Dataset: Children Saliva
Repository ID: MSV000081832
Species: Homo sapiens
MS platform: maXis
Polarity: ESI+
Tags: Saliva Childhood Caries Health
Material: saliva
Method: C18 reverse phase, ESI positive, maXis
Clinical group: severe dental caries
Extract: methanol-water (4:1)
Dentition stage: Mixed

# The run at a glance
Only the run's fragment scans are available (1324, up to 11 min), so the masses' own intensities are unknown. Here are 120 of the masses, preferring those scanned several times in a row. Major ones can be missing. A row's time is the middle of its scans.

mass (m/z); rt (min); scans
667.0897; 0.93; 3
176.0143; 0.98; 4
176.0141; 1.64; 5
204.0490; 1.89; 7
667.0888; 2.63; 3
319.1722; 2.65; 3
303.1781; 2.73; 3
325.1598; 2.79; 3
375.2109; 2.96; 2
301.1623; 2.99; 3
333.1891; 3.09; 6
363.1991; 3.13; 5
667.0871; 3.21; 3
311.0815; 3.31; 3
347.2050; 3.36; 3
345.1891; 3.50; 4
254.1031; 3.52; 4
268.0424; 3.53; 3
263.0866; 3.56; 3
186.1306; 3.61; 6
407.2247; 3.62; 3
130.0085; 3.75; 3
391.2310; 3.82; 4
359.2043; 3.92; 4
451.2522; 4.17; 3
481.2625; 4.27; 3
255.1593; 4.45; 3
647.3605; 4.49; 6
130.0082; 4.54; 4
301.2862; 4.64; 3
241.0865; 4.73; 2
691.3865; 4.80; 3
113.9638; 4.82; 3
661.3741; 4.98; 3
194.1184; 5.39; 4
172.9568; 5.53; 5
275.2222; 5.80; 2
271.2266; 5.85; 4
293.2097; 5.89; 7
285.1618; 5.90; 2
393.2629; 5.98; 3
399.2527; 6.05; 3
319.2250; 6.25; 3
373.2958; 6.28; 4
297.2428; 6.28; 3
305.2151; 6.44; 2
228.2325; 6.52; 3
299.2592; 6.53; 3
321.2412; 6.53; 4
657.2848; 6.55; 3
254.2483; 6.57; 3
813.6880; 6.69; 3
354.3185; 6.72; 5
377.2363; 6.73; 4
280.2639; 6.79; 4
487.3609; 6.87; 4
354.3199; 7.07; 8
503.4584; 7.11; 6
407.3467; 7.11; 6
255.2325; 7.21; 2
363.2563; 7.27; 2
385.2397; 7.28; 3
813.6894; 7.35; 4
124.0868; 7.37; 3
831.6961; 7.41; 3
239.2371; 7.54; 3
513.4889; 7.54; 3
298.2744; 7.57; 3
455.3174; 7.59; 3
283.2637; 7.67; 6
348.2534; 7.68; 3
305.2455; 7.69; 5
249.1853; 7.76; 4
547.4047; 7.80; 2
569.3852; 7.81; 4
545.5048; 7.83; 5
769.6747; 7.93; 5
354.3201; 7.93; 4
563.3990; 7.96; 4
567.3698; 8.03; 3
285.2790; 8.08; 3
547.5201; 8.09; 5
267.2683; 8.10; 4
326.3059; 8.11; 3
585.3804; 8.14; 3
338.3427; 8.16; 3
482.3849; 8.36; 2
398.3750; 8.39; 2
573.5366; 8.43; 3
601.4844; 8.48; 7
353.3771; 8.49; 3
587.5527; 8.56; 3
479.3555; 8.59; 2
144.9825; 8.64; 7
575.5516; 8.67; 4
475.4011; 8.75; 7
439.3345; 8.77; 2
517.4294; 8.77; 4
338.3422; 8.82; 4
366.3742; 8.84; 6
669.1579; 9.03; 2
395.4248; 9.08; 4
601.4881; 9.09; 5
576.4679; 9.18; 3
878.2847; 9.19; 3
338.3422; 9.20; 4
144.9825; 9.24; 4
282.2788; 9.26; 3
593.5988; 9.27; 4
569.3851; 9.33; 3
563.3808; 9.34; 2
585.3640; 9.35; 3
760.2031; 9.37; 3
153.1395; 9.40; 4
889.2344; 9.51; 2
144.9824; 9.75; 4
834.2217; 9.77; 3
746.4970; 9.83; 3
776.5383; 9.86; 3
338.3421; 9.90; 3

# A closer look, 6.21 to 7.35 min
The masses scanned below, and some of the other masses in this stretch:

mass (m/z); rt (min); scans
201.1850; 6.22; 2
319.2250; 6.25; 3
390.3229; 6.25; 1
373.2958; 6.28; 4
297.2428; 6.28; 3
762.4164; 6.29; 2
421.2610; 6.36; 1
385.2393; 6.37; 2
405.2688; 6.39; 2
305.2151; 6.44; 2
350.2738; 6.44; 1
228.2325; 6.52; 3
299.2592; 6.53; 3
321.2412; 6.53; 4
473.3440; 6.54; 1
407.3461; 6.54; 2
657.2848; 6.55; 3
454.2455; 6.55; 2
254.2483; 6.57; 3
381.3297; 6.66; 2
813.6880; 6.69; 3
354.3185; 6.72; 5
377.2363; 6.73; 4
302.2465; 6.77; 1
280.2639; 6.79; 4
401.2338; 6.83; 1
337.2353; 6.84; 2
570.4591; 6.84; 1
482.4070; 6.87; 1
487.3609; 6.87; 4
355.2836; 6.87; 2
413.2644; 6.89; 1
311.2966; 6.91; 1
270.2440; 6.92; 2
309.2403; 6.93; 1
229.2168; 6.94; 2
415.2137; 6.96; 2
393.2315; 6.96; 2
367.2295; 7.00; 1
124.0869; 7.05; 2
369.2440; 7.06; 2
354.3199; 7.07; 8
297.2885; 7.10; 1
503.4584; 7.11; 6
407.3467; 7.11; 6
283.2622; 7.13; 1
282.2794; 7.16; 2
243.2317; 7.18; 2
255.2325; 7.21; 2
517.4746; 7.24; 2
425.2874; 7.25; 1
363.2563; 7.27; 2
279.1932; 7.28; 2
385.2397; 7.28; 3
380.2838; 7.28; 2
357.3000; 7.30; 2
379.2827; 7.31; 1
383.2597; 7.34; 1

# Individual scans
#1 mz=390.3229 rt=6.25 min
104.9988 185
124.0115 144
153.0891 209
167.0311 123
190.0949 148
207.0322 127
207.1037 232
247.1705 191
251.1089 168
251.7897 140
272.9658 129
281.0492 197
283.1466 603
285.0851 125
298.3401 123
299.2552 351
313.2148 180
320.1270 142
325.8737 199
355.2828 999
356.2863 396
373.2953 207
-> Tentative composition C21H44NO5+. Much of the strong signal is not assigned to this ion.

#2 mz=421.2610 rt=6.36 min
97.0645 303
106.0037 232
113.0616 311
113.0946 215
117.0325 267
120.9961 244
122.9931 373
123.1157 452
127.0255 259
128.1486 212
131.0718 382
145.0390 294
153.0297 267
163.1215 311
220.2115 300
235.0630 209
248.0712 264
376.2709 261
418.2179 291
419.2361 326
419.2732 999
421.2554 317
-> Formula: undetermined. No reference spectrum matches.

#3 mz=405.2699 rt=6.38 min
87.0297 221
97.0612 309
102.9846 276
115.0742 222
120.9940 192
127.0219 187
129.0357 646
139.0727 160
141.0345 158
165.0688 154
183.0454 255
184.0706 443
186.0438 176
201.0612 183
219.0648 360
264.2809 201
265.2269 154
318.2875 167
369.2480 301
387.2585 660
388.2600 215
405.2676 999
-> Precursor loses H2O to 387.2585, 2 H2O to 369.2480. Formula: undetermined. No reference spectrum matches.

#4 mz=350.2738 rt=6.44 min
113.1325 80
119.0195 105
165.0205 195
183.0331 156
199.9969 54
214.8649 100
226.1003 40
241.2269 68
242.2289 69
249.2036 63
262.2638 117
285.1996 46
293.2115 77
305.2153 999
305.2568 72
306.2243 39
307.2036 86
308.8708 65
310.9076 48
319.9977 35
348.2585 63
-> Precursor loses C2H7N to 305.2153. Low-mass fragments fit 113.1325 C8H17+. Formula: undetermined. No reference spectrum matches.

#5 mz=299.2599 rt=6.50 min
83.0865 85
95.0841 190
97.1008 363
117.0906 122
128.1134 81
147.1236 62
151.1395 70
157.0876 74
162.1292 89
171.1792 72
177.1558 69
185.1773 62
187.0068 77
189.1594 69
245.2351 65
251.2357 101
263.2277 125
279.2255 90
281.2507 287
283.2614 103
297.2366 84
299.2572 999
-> A weak lead: FA 18:1;O, C18H34O3, [M+H]+.

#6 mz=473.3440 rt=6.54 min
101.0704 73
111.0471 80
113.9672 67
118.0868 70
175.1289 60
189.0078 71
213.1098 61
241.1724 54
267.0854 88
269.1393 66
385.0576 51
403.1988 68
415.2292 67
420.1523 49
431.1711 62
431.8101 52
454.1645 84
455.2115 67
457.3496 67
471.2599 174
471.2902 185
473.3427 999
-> Low-mass fragments fit 118.0868 C5H12NO2+, 101.0704 C4H9N2O+. Formula: undetermined. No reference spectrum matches.

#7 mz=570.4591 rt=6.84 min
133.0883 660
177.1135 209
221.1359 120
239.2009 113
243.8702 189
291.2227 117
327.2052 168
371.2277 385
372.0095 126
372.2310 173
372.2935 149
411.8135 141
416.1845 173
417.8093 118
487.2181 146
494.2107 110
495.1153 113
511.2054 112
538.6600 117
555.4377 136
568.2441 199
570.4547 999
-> Tentative composition C29H64NO9+.

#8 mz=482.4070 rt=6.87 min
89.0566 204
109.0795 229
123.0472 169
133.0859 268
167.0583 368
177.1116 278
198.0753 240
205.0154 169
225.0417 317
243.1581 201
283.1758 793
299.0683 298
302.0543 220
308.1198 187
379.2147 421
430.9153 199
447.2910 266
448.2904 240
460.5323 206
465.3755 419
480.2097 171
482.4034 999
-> Tentative composition C25H56NO7+. The call may need more than this one scan.

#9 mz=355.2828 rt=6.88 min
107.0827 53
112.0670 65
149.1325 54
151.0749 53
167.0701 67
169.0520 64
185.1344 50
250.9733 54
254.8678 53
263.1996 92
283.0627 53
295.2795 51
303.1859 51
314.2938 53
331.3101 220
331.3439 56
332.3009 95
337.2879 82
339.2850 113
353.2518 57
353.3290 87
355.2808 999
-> Low-mass fragments fit 149.1325 C11H17+. Formula: undetermined. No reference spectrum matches.

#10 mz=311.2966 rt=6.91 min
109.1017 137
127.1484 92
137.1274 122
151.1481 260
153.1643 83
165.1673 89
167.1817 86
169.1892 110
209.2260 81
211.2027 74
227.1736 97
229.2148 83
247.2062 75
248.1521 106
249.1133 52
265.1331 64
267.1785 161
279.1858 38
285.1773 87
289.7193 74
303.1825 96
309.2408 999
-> Low-mass fragments fit 153.1643 C11H21+, 151.1481 C11H19+, 127.1484 C9H19+, 109.1017 C8H13+. Formula: undetermined. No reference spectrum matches.

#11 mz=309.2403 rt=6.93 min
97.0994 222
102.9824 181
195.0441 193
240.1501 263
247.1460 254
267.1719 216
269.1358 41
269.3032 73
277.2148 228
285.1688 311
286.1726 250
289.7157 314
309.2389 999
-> Tentative composition C17H34NaO3+. Another ion of the same compound would help confirm this.

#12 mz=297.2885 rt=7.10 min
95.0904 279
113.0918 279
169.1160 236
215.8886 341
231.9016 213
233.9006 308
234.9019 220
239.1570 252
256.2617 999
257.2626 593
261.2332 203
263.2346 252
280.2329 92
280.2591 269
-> Tentative composition C18H37N2O+. This scan alone may not settle the call. Much of the strong signal is not assigned to this ion.

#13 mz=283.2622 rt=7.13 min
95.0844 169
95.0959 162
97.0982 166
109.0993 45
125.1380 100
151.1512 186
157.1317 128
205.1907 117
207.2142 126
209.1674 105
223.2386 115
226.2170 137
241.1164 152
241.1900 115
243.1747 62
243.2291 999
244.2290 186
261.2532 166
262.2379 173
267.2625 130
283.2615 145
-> The ion is C18H35O2+. This scan alone may not settle the call. Much of the strong signal is not assigned to this ion.

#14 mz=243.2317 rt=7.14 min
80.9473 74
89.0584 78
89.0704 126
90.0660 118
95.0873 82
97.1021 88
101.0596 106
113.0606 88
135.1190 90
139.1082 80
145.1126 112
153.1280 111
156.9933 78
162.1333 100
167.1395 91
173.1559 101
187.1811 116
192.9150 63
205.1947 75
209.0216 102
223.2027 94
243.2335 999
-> Tentative composition C15H31O2+.

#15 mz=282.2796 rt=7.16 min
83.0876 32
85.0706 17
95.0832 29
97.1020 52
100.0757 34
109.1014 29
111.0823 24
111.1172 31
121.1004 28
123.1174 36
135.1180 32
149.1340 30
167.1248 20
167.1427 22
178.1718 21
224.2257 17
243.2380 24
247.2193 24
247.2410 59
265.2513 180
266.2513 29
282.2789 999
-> A weak lead: FA 18:1 amide, C18H35NO, [M+H]+.
Peak formulas, by exact mass:
282.2789 = C18H36NO+ precursor
265.2513 = C18H33O+ (loss of NH3)
247.2410 = C18H31+ (loss of H2O + NH3)
167.1427 = C11H19O+
123.1174 = C9H15+
121.1004 = C9H13+
111.1172 = C8H15+
109.1014 = C8H13+
100.0757 = C5H10NO+
97.1020 = C7H13+

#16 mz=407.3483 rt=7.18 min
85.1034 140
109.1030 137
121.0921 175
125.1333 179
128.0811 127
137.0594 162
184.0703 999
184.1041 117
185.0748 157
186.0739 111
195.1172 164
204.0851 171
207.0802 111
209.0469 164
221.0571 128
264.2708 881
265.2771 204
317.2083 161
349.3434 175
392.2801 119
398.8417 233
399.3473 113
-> Low-mass fragments fit 128.0811 C5H10N3O+, 125.1333 C9H17+. Formula: undetermined. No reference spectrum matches.

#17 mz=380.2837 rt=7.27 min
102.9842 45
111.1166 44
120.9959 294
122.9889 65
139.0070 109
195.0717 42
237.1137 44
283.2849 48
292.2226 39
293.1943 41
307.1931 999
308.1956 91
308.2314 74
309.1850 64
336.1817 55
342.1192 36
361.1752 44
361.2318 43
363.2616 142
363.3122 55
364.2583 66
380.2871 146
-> Tentative composition C19H42NO4S+. Another ion of the same compound would help confirm this.
Peak formulas, by exact mass:
380.2871 = C19H42NO4S+ precursor
307.1931 = C15H31O4S+ (loss of C4H11N)
237.1137 = C10H21O4S+
120.9959 = C3H5O3S+
111.1166 = C8H15+
102.9842 = C3H3O2S+

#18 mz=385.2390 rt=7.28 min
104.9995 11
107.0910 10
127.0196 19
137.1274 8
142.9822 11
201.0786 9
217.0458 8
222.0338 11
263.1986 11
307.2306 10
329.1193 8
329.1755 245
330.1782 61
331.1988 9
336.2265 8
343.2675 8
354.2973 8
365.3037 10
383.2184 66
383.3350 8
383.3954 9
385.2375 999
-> Tentative composition C24H33O4+. This scan alone may not settle the call.
Peak formulas, by exact mass:
385.2375 = C24H33O4+ precursor
329.1755 = C20H25O4+ (loss of C4H8)
263.1986 = C17H27O2+

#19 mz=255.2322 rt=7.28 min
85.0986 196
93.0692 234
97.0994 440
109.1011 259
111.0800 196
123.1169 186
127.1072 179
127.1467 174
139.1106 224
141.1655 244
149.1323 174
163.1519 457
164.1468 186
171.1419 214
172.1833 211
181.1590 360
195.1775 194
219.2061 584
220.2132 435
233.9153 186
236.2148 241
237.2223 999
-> C16H31O2+; most likely C16H30O2 as [M+H]+. No structure assigned. Much of the strong signal is not assigned to this ion.

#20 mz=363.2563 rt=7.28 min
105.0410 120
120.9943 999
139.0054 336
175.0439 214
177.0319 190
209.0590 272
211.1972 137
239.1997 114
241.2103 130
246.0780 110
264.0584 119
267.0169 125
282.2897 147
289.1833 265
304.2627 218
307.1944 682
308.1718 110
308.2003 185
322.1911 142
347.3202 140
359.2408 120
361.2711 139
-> C19H39O4S+; most likely C19H38O4S as [M+H]+. No structure assigned. This scan alone may not settle the call.
Peak formulas, by exact mass:
307.1944 = C15H31O4S+ (loss of C4H8)
289.1833 = C15H29O3S+ (loss of C4H10O)
239.1997 = C15H27O2+
139.0054 = C3H7O4S+
120.9943 = C3H5O3S+

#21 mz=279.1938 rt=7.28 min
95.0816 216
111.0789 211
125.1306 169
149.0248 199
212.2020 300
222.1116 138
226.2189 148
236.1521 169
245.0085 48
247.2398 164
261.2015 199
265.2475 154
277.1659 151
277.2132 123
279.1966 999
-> Tentative composition C17H27O3+. The call may need more than this one scan. Much of the strong signal is not assigned to this ion.

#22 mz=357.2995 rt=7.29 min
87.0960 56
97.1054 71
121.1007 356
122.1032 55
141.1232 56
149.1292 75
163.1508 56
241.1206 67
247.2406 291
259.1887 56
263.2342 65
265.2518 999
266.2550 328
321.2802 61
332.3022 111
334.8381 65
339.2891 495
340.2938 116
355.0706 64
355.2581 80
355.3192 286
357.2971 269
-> C21H41O4+; most likely C21H40O4 as [M+H]+. No structure assigned.
Peak formulas, by exact mass:
357.2971 = C21H41O4+ precursor
339.2891 = C21H39O3+ (loss of H2O)
321.2802 = C21H37O2+ (loss of 2 H2O)
265.2518 = C18H33O+ (loss of C3H8O3)
259.1887 = C14H27O4+ (loss of C7H14)
247.2406 = C18H31+
121.1007 = C9H13+

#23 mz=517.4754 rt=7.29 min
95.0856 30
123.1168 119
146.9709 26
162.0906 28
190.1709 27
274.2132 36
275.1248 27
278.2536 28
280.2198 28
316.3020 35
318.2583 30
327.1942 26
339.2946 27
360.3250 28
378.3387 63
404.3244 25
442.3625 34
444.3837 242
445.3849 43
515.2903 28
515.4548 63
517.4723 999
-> Low-mass fragments fit 123.1168 C9H15+, 95.0856 C7H11+. Candidate ion formulas, none certain: C33H61N2O2+, score 0.13. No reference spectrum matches.

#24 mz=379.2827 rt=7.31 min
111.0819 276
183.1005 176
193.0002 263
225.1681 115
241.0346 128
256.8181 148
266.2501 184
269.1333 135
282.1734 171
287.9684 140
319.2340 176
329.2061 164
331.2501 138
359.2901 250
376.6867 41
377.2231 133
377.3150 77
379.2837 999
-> Appears at about the same time as scan 22, and the two masses fit one molecule, C21H40O4, as [M+H]+ there and [M+Na]+ here. The ion is then C21H40NaO4+.

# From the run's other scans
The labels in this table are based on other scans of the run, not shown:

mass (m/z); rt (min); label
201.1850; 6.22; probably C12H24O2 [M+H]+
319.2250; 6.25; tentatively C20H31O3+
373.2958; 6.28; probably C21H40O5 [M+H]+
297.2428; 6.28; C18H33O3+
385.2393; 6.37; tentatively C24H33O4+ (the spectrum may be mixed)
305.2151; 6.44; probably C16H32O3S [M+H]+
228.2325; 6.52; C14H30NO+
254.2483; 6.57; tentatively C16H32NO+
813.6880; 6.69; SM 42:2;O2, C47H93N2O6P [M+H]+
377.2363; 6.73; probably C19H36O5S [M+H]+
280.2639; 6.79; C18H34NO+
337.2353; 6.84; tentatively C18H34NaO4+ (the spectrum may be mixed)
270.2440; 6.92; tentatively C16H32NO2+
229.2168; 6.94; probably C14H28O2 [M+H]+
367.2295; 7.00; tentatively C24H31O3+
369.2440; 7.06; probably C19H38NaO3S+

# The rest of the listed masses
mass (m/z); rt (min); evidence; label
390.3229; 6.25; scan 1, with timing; probably [M+NH4]+ of the molecule that gives 373.2958 (C21H40O5)
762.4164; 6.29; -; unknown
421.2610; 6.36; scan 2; unknown
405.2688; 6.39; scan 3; unknown
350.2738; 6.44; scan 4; unknown
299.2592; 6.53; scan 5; tentatively FA 18:1;O, C18H34O3 [M+H]+
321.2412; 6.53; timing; probably [M+Na]+ of the molecule that gives 299.2592 (tentatively FA 18:1;O)
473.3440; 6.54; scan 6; unknown
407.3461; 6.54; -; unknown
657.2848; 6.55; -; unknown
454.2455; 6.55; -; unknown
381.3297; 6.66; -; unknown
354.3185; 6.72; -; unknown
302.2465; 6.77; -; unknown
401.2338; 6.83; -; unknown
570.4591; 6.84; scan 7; tentatively C29H64NO9+
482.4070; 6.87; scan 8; tentatively C25H56NO7+
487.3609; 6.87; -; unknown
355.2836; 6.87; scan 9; unknown
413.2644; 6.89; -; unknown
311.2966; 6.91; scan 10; unknown
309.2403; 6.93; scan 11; tentatively C17H34NaO3+
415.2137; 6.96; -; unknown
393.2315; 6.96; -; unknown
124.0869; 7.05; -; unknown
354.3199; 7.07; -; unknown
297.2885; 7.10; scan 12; tentatively C18H37N2O+ (the spectrum may be mixed)
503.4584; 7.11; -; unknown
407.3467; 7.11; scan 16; unknown
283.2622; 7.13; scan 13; probably C18H35O2+ (the spectrum may be mixed)
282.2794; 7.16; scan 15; tentatively FA 18:1 amide, C18H35NO [M+H]+, usually a lab contaminant
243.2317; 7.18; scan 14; tentatively C15H31O2+
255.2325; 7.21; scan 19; probably C16H30O2 [M+H]+ (the spectrum may be mixed)
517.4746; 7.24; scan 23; unknown
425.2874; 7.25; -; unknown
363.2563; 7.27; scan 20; probably C19H38O4S [M+H]+
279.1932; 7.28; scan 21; tentatively C17H27O3+ (the spectrum may be mixed)
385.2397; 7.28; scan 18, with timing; tentatively C24H33O4+, though it may just be [M+Na]+ of the molecule that gives 363.2563 (C19H38O4S)
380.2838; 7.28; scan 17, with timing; probably [M+NH4]+ of the molecule that gives 363.2563 (C19H38O4S)
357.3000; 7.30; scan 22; probably C21H40O4 [M+H]+
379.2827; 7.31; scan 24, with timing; probably [M+Na]+ of the molecule that gives 357.3000 (C21H40O4)
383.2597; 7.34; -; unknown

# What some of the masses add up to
- At 6.28 min, 2 masses probably come from one molecule, C21H40O5: 373.2958 [M+H]+ and 390.3229 [M+NH4]+.
- At 6.53 min, 2 masses probably come from one molecule, tentatively FA 18:1;O (C18H34O3): 299.2592 [M+H]+ and 321.2412 [M+Na]+.
- At 7.27 min, 2 masses probably come from one molecule, C19H38O4S: 363.2563 [M+H]+ and 380.2838 [M+NH4]+.
- At 7.30 min, 2 masses probably come from one molecule, C21H40O4: 357.3000 [M+H]+ and 379.2827 [M+Na]+.